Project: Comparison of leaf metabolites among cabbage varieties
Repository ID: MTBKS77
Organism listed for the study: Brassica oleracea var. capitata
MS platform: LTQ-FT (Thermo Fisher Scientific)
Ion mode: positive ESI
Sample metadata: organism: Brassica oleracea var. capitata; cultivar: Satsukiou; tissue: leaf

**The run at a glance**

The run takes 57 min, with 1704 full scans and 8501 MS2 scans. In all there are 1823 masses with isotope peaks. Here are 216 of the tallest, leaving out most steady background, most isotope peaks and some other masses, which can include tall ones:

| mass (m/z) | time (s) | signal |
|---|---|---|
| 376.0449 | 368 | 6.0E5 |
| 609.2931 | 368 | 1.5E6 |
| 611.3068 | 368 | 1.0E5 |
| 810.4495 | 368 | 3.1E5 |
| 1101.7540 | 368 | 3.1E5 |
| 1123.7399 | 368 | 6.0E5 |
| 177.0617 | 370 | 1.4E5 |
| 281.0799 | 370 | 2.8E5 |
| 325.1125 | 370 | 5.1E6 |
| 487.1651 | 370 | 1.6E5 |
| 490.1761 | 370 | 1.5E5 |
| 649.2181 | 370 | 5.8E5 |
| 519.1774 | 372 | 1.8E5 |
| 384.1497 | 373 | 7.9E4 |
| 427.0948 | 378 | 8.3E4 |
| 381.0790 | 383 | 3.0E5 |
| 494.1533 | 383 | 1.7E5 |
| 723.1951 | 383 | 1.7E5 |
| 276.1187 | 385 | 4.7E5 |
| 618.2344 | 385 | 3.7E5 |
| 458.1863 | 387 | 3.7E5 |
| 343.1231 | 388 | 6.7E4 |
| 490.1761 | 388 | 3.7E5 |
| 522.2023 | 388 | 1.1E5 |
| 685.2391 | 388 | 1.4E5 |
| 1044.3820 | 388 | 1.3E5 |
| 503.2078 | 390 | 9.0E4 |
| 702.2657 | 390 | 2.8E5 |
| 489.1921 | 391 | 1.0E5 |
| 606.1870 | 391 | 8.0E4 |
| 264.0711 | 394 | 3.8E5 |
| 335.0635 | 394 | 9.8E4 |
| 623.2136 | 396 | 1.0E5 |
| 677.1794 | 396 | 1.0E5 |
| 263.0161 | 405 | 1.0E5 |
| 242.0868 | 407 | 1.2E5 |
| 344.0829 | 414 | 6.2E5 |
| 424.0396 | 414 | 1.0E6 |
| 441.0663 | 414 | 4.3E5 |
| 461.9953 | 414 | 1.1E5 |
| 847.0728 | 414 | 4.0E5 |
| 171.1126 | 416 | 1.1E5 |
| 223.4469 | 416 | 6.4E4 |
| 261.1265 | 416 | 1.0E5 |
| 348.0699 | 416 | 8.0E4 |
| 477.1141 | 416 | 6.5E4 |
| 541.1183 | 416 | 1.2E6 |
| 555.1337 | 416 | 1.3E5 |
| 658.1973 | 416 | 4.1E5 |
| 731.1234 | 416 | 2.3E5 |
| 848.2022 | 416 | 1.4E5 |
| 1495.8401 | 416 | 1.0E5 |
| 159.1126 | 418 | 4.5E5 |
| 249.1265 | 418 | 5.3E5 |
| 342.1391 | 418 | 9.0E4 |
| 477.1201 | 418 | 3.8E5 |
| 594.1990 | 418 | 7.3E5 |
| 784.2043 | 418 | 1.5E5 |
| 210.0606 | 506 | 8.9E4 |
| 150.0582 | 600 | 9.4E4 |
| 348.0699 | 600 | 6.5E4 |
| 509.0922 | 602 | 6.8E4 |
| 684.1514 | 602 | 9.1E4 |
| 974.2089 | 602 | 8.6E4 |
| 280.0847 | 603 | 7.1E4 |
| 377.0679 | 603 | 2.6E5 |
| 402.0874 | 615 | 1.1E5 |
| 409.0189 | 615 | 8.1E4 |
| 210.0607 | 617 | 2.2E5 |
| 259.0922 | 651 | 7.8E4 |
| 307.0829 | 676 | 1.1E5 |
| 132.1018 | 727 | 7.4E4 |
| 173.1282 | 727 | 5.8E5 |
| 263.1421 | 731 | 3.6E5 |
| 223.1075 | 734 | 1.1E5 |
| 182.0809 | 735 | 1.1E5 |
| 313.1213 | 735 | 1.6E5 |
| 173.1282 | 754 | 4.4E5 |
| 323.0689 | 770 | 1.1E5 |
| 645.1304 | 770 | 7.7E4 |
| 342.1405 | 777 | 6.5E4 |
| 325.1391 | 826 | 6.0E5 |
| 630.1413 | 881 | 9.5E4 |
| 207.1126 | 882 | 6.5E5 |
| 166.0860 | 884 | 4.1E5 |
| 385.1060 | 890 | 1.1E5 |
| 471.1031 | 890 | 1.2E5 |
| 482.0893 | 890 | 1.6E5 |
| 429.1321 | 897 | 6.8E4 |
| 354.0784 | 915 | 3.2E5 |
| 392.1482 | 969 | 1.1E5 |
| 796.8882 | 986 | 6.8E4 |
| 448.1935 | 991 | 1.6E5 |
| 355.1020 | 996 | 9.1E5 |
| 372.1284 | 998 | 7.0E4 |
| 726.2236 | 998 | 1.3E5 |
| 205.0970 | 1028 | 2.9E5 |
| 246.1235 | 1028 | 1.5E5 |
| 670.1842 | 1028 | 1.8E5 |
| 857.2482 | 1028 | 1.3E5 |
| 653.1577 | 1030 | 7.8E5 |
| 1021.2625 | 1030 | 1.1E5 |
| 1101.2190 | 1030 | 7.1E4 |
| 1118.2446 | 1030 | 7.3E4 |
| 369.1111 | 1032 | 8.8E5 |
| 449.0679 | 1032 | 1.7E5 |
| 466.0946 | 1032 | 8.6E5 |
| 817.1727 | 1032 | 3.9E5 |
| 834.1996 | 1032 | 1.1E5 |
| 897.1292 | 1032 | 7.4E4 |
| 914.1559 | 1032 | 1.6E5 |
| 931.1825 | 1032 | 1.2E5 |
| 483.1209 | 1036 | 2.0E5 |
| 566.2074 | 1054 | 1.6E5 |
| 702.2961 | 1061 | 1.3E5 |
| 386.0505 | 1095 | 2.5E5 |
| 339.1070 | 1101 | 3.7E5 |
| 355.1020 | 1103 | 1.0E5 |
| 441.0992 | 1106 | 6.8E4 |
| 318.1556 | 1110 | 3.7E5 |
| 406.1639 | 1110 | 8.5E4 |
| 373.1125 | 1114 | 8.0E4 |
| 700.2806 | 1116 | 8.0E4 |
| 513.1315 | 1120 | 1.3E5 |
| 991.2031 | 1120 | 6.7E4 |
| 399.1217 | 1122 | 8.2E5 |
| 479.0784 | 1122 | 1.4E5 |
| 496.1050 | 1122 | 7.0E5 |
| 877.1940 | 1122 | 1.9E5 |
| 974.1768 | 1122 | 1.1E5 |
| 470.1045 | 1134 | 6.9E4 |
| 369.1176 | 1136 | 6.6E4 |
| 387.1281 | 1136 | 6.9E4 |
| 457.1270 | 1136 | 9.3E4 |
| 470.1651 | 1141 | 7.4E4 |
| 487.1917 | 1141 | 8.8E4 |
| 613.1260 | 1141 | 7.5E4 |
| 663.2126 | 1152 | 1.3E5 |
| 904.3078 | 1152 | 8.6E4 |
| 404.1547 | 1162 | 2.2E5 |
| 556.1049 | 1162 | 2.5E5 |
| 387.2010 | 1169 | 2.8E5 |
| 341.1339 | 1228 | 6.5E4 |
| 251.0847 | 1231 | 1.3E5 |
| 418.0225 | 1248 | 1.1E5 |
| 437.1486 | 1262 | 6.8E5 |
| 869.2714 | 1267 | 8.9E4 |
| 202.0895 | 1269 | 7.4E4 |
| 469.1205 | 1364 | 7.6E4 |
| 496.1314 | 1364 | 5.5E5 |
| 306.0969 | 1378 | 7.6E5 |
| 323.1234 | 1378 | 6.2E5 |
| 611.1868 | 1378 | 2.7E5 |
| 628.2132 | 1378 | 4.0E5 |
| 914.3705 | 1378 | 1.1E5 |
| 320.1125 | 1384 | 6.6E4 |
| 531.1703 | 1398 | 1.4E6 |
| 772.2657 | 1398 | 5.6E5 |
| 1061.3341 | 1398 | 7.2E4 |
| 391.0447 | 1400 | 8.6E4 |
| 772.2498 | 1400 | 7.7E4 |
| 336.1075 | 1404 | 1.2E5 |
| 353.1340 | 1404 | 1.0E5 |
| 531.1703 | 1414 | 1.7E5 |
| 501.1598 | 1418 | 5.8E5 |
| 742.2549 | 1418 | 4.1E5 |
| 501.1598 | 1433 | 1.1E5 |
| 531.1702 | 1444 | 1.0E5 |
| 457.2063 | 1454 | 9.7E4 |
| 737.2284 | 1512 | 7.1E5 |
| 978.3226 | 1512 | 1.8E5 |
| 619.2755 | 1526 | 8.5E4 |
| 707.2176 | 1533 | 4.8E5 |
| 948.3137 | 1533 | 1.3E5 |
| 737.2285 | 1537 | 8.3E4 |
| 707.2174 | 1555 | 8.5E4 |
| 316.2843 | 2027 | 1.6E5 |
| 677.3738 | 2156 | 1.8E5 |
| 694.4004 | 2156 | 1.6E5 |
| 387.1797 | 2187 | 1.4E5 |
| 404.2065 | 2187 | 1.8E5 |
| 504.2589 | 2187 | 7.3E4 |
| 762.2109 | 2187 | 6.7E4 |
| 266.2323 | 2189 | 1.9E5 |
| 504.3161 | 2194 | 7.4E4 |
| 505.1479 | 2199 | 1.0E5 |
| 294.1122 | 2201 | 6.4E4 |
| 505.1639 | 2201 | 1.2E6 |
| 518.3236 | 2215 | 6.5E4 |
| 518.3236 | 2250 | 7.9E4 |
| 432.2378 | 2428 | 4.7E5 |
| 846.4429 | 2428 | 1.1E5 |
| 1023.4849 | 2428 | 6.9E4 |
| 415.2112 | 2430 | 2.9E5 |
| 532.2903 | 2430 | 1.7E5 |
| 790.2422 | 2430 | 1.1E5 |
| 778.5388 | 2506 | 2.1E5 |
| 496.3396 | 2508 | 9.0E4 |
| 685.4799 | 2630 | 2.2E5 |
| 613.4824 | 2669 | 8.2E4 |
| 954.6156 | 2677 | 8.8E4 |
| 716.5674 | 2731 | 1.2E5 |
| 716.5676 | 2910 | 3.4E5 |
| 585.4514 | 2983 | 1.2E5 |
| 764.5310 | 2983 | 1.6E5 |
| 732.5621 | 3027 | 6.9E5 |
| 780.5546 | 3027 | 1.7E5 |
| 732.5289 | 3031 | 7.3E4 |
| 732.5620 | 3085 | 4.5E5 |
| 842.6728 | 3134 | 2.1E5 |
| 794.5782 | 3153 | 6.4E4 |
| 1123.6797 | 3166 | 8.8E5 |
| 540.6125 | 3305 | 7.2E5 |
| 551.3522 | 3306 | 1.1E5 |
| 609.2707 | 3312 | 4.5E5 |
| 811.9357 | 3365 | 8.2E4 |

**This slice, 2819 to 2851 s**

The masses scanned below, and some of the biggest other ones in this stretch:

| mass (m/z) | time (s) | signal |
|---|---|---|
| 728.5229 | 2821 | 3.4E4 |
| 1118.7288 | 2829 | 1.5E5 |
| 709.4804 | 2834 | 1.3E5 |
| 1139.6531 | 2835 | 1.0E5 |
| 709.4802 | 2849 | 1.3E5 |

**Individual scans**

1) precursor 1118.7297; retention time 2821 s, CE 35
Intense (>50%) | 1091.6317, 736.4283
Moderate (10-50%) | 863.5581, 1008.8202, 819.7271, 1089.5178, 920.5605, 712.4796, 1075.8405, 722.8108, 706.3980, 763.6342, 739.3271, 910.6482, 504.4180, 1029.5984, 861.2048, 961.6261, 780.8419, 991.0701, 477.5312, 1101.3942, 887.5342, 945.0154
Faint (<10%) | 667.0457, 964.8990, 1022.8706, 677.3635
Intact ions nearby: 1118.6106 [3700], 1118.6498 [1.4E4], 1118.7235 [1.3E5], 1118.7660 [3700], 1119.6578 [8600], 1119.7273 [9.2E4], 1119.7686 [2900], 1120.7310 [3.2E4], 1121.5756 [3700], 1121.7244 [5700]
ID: Tentative composition C60H96N9O11+. Another ion of the same compound would help confirm this.
Peaks:
  m/z 739.3271 C36H47N6O11+

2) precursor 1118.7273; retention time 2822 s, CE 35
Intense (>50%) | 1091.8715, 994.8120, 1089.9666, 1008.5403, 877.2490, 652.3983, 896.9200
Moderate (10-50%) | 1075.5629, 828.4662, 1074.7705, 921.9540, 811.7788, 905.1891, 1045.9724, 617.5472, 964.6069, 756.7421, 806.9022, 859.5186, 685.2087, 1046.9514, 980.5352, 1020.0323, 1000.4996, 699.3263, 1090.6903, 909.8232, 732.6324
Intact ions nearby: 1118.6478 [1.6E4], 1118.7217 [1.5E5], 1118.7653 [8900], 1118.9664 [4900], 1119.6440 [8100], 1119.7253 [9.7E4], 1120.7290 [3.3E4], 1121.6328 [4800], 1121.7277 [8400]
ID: Tentative composition C60H96N9O11+. Another ion of the same compound would help confirm this. Some main peaks are unassigned, so the spectrum may be mixed.

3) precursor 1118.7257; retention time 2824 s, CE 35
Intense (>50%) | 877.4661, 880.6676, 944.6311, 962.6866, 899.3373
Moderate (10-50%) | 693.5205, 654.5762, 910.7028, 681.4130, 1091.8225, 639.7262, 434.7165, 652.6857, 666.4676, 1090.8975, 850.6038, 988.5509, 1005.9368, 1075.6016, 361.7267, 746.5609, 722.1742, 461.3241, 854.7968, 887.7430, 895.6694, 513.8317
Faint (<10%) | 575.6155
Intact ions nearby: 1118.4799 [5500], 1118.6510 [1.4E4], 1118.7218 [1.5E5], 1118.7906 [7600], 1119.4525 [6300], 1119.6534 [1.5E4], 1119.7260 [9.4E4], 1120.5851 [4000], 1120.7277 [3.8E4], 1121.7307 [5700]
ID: Tentative composition C60H96N9O11+. Another ion of the same compound would help confirm this.
Peaks:
  m/z 652.6857 C40H86N5O+
  m/z 877.4661 C46H65N6O11+

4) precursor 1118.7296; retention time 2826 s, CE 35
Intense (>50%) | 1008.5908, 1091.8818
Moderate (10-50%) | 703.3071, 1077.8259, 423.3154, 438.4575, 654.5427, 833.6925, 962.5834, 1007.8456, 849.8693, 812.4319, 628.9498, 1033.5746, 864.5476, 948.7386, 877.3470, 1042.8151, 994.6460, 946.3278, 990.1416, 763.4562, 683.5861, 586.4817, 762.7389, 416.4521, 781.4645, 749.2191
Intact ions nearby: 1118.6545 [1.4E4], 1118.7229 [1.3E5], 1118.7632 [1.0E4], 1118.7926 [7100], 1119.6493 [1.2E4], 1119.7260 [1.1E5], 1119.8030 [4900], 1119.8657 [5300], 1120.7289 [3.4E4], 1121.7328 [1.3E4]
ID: Tentative composition C60H96N9O11+. Another ion of the same compound would help confirm this. Some main peaks are unassigned, so the spectrum may be mixed.

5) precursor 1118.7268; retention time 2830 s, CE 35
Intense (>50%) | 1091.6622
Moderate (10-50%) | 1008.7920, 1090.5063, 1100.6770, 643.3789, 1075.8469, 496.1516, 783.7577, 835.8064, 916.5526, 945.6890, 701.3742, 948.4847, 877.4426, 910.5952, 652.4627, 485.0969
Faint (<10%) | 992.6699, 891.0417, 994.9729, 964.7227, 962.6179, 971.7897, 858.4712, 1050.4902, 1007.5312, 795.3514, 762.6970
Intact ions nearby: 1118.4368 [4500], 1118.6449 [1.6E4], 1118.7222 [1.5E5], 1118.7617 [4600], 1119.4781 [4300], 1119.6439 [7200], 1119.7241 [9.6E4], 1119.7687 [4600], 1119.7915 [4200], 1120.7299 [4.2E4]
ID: Tentative composition C60H96N9O11+. Another ion of the same compound would help confirm this. Some main peaks are unassigned, so the spectrum may be mixed.

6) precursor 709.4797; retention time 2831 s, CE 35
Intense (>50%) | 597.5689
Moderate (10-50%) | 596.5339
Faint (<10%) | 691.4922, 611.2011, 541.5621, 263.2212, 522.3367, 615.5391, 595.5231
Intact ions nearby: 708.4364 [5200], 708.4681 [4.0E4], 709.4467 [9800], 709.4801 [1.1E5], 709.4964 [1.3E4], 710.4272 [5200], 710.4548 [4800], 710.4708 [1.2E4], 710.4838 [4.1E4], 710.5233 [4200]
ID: Tentative composition C40H70O8P+. A better scan would help confirm this. Some main peaks are unassigned, so the spectrum may be mixed.

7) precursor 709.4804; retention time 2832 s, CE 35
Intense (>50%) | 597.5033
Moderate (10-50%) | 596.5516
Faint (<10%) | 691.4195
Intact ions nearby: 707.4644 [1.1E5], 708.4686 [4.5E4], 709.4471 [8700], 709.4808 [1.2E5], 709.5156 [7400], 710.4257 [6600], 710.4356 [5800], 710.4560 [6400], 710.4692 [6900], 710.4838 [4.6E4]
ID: Tentative composition C40H70O8P+. A better scan would help confirm this.

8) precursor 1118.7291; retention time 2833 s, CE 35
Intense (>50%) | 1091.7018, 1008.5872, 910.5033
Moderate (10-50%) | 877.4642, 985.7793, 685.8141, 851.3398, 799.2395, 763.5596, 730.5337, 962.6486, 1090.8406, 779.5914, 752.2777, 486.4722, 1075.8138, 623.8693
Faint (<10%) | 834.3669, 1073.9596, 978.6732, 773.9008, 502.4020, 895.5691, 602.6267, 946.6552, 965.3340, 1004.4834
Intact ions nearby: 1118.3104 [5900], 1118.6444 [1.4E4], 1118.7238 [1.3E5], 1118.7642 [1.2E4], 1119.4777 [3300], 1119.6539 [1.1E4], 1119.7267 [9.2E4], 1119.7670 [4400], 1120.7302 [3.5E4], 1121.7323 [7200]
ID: Tentative composition C60H96N9O11+. Another ion of the same compound would help confirm this.
Peaks:
  m/z 486.4722 C27H60N5O2+
  m/z 877.4642 C46H65N6O11+
  m/z 910.5033 C45H68N9O11+

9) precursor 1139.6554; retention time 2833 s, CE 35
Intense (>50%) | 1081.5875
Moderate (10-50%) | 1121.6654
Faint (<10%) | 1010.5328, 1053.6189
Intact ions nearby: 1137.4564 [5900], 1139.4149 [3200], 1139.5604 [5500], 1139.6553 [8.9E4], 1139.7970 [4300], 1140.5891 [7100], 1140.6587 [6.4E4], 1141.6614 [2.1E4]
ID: Likely Aureobasidin A, CCC(C)C1NC(=O)C2CCCN2C(=O)C(Cc2ccccc2)N(C)C(=O)C(Cc2ccccc2)NC(=O)C(C(C)C)N(C)C(=O)C(C(C)CC)OC(=O)C(C(C)(C)O)N(C)C(=O)C(CC(C)C)NC(=O)C(C(C)C)N(C)C1=O or a close isomer (C60H92N8O11, [M+K]+). Another ion of the same compound would help confirm this.

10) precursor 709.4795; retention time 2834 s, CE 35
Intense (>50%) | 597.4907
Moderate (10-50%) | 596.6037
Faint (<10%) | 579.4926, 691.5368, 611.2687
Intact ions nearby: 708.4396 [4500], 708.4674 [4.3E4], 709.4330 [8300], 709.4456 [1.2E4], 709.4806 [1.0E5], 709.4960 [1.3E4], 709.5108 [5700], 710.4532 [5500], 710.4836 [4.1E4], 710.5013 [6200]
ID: Tentative composition C40H70O8P+. A better scan would help confirm this.
Structure candidates for C40H69O8P [M+H]+, most likely first:
  CCC=CCC=CCC=CCC=CCCCCCCCCC(=O)OC(COC(=O)CCCCCCCC=CCCCC)COP(=O)(O)OC: 0.11
  CCC=CCC=CCC=CCCCCCCCCCC(=O)OC(COC(=O)CCCCCCCC=CCC=CCCC)COP(=O)(O)OC: 0.06
  CCC=CCC=CCC=CCCCCCC(=O)OC(COC(=O)CCCCCCCCCC=CCC=CCCCCC)COP(=O)(O)OC: 0.05
  CCC=CCC=CCC=CCCCCCCCC(=O)OC(COC(=O)CCCCCCCC=CCC=CCCCCC)COP(=O)(O)OC: 0.05
  CCC=CCC=CCC=CCC=CCCCCCCC(=O)OC(COC(=O)CCCCCCCC=CCCCCCC)COP(=O)(O)OC: 0.04
  none of these: 0.69
Peaks:
  m/z 597.4907 C39H65O4+

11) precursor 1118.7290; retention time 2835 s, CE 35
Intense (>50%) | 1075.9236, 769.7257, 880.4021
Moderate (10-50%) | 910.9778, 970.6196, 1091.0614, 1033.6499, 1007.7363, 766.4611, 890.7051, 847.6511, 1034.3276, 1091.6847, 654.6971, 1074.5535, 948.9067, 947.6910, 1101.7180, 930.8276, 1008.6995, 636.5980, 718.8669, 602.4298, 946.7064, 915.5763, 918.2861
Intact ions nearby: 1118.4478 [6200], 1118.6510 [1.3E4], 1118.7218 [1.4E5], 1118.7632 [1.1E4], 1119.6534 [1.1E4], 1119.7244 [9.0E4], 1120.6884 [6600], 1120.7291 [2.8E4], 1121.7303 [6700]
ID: Tentative composition C60H96N9O11+. Another ion of the same compound would help confirm this.

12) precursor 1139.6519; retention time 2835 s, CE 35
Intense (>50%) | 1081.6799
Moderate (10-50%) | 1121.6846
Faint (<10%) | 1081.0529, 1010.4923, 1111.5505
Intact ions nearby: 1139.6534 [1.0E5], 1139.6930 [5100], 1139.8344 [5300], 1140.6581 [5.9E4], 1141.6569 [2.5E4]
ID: [M+K]+ of C60H92N8O11; a weak lead is Aureobasidin A, CCC(C)C1NC(=O)C2CCCN2C(=O)C(Cc2ccccc2)N(C)C(=O)C(Cc2ccccc2)NC(=O)C(C(C)C)N(C)C(=O)C(C(C)CC)OC(=O)C(C(C)(C)O)N(C)C(=O)C(CC(C)C)NC(=O)C(C(C)C)N(C)C1=O or something close to it. Another ion of the same compound would help confirm this.
Peaks:
  m/z 1010.4923 C52H73KN7O11+
  m/z 1081.6799 C60H89N8O10+

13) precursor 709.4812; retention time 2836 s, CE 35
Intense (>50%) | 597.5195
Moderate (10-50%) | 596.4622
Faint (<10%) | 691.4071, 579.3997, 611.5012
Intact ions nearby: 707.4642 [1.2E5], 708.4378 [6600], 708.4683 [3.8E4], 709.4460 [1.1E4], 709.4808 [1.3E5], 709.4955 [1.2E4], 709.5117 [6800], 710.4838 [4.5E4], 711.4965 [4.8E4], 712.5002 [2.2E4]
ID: Tentative composition C40H70O8P+. A better scan would help confirm this. Some main peaks are unassigned, so the spectrum may be mixed.

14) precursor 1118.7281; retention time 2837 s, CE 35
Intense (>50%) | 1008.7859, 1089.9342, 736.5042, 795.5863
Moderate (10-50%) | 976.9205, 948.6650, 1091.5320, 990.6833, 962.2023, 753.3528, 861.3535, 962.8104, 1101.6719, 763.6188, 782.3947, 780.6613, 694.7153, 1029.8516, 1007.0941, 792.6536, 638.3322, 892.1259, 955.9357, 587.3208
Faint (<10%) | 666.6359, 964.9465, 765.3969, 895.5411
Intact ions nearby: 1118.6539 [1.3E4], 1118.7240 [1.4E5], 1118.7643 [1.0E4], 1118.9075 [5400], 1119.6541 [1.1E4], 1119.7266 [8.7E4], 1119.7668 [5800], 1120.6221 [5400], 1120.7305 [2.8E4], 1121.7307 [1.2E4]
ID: Tentative composition C60H96N9O11+. Another ion of the same compound would help confirm this. Some main peaks are unassigned, so the spectrum may be mixed.

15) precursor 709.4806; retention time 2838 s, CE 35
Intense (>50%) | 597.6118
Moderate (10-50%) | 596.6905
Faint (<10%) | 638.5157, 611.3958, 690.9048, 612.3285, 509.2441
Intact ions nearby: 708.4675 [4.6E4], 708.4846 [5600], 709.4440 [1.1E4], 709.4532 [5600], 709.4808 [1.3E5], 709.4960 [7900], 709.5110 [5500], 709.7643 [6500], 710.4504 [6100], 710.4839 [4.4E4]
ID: Tentative composition C40H70O8P+. A better scan would help confirm this. Some main peaks are unassigned, so the spectrum may be mixed.

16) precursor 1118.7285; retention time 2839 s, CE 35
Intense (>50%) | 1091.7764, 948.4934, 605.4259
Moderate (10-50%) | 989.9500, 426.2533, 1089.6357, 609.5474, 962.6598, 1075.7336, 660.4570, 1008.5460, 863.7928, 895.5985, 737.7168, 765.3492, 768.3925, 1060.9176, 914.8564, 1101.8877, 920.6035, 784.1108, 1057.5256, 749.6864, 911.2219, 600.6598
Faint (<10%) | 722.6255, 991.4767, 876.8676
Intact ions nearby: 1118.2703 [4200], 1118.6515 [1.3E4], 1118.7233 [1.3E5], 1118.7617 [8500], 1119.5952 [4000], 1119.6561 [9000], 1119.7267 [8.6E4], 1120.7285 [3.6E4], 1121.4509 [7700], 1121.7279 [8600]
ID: Tentative composition C60H96N9O11+. Another ion of the same compound would help confirm this. Some main peaks are unassigned, so the spectrum may be mixed.

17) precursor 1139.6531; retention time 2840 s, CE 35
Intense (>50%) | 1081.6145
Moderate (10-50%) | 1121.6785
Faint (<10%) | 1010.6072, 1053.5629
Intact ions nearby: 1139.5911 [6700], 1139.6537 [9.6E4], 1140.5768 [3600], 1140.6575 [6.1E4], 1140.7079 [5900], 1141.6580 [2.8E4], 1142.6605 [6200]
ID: Likely Aureobasidin A, CCC(C)C1NC(=O)C2CCCN2C(=O)C(Cc2ccccc2)N(C)C(=O)C(Cc2ccccc2)NC(=O)C(C(C)C)N(C)C(=O)C(C(C)CC)OC(=O)C(C(C)(C)O)N(C)C(=O)C(CC(C)C)NC(=O)C(C(C)C)N(C)C1=O or a close isomer (C60H92N8O11, [M+K]+). Another ion of the same compound would help confirm this.

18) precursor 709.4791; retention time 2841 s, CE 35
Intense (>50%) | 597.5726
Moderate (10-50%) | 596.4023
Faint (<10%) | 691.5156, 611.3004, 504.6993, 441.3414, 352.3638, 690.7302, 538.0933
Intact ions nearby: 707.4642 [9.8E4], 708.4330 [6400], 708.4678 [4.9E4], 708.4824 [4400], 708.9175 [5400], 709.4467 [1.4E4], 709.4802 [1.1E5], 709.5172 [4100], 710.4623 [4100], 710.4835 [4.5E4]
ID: Tentative composition C40H70O8P+. A better scan would help confirm this. Some main peaks are unassigned, so the spectrum may be mixed.

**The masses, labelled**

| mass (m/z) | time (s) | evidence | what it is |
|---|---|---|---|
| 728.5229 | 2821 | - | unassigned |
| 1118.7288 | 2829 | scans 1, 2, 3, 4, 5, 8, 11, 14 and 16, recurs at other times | tentatively C60H96N9O11+ (perhaps background, or a peak's tail) |
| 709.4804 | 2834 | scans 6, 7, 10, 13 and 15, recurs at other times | tentatively C40H70O8P+ (the spectrum may be mixed) (perhaps background, or a peak's tail) |
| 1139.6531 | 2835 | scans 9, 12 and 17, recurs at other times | likely Aureobasidin A or an isomer, C60H92N8O11 [M+K]+ (perhaps background, or a peak's tail) |
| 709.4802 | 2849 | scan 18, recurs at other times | tentatively C40H70O8P+ (the spectrum may be mixed) (perhaps background, or a peak's tail) |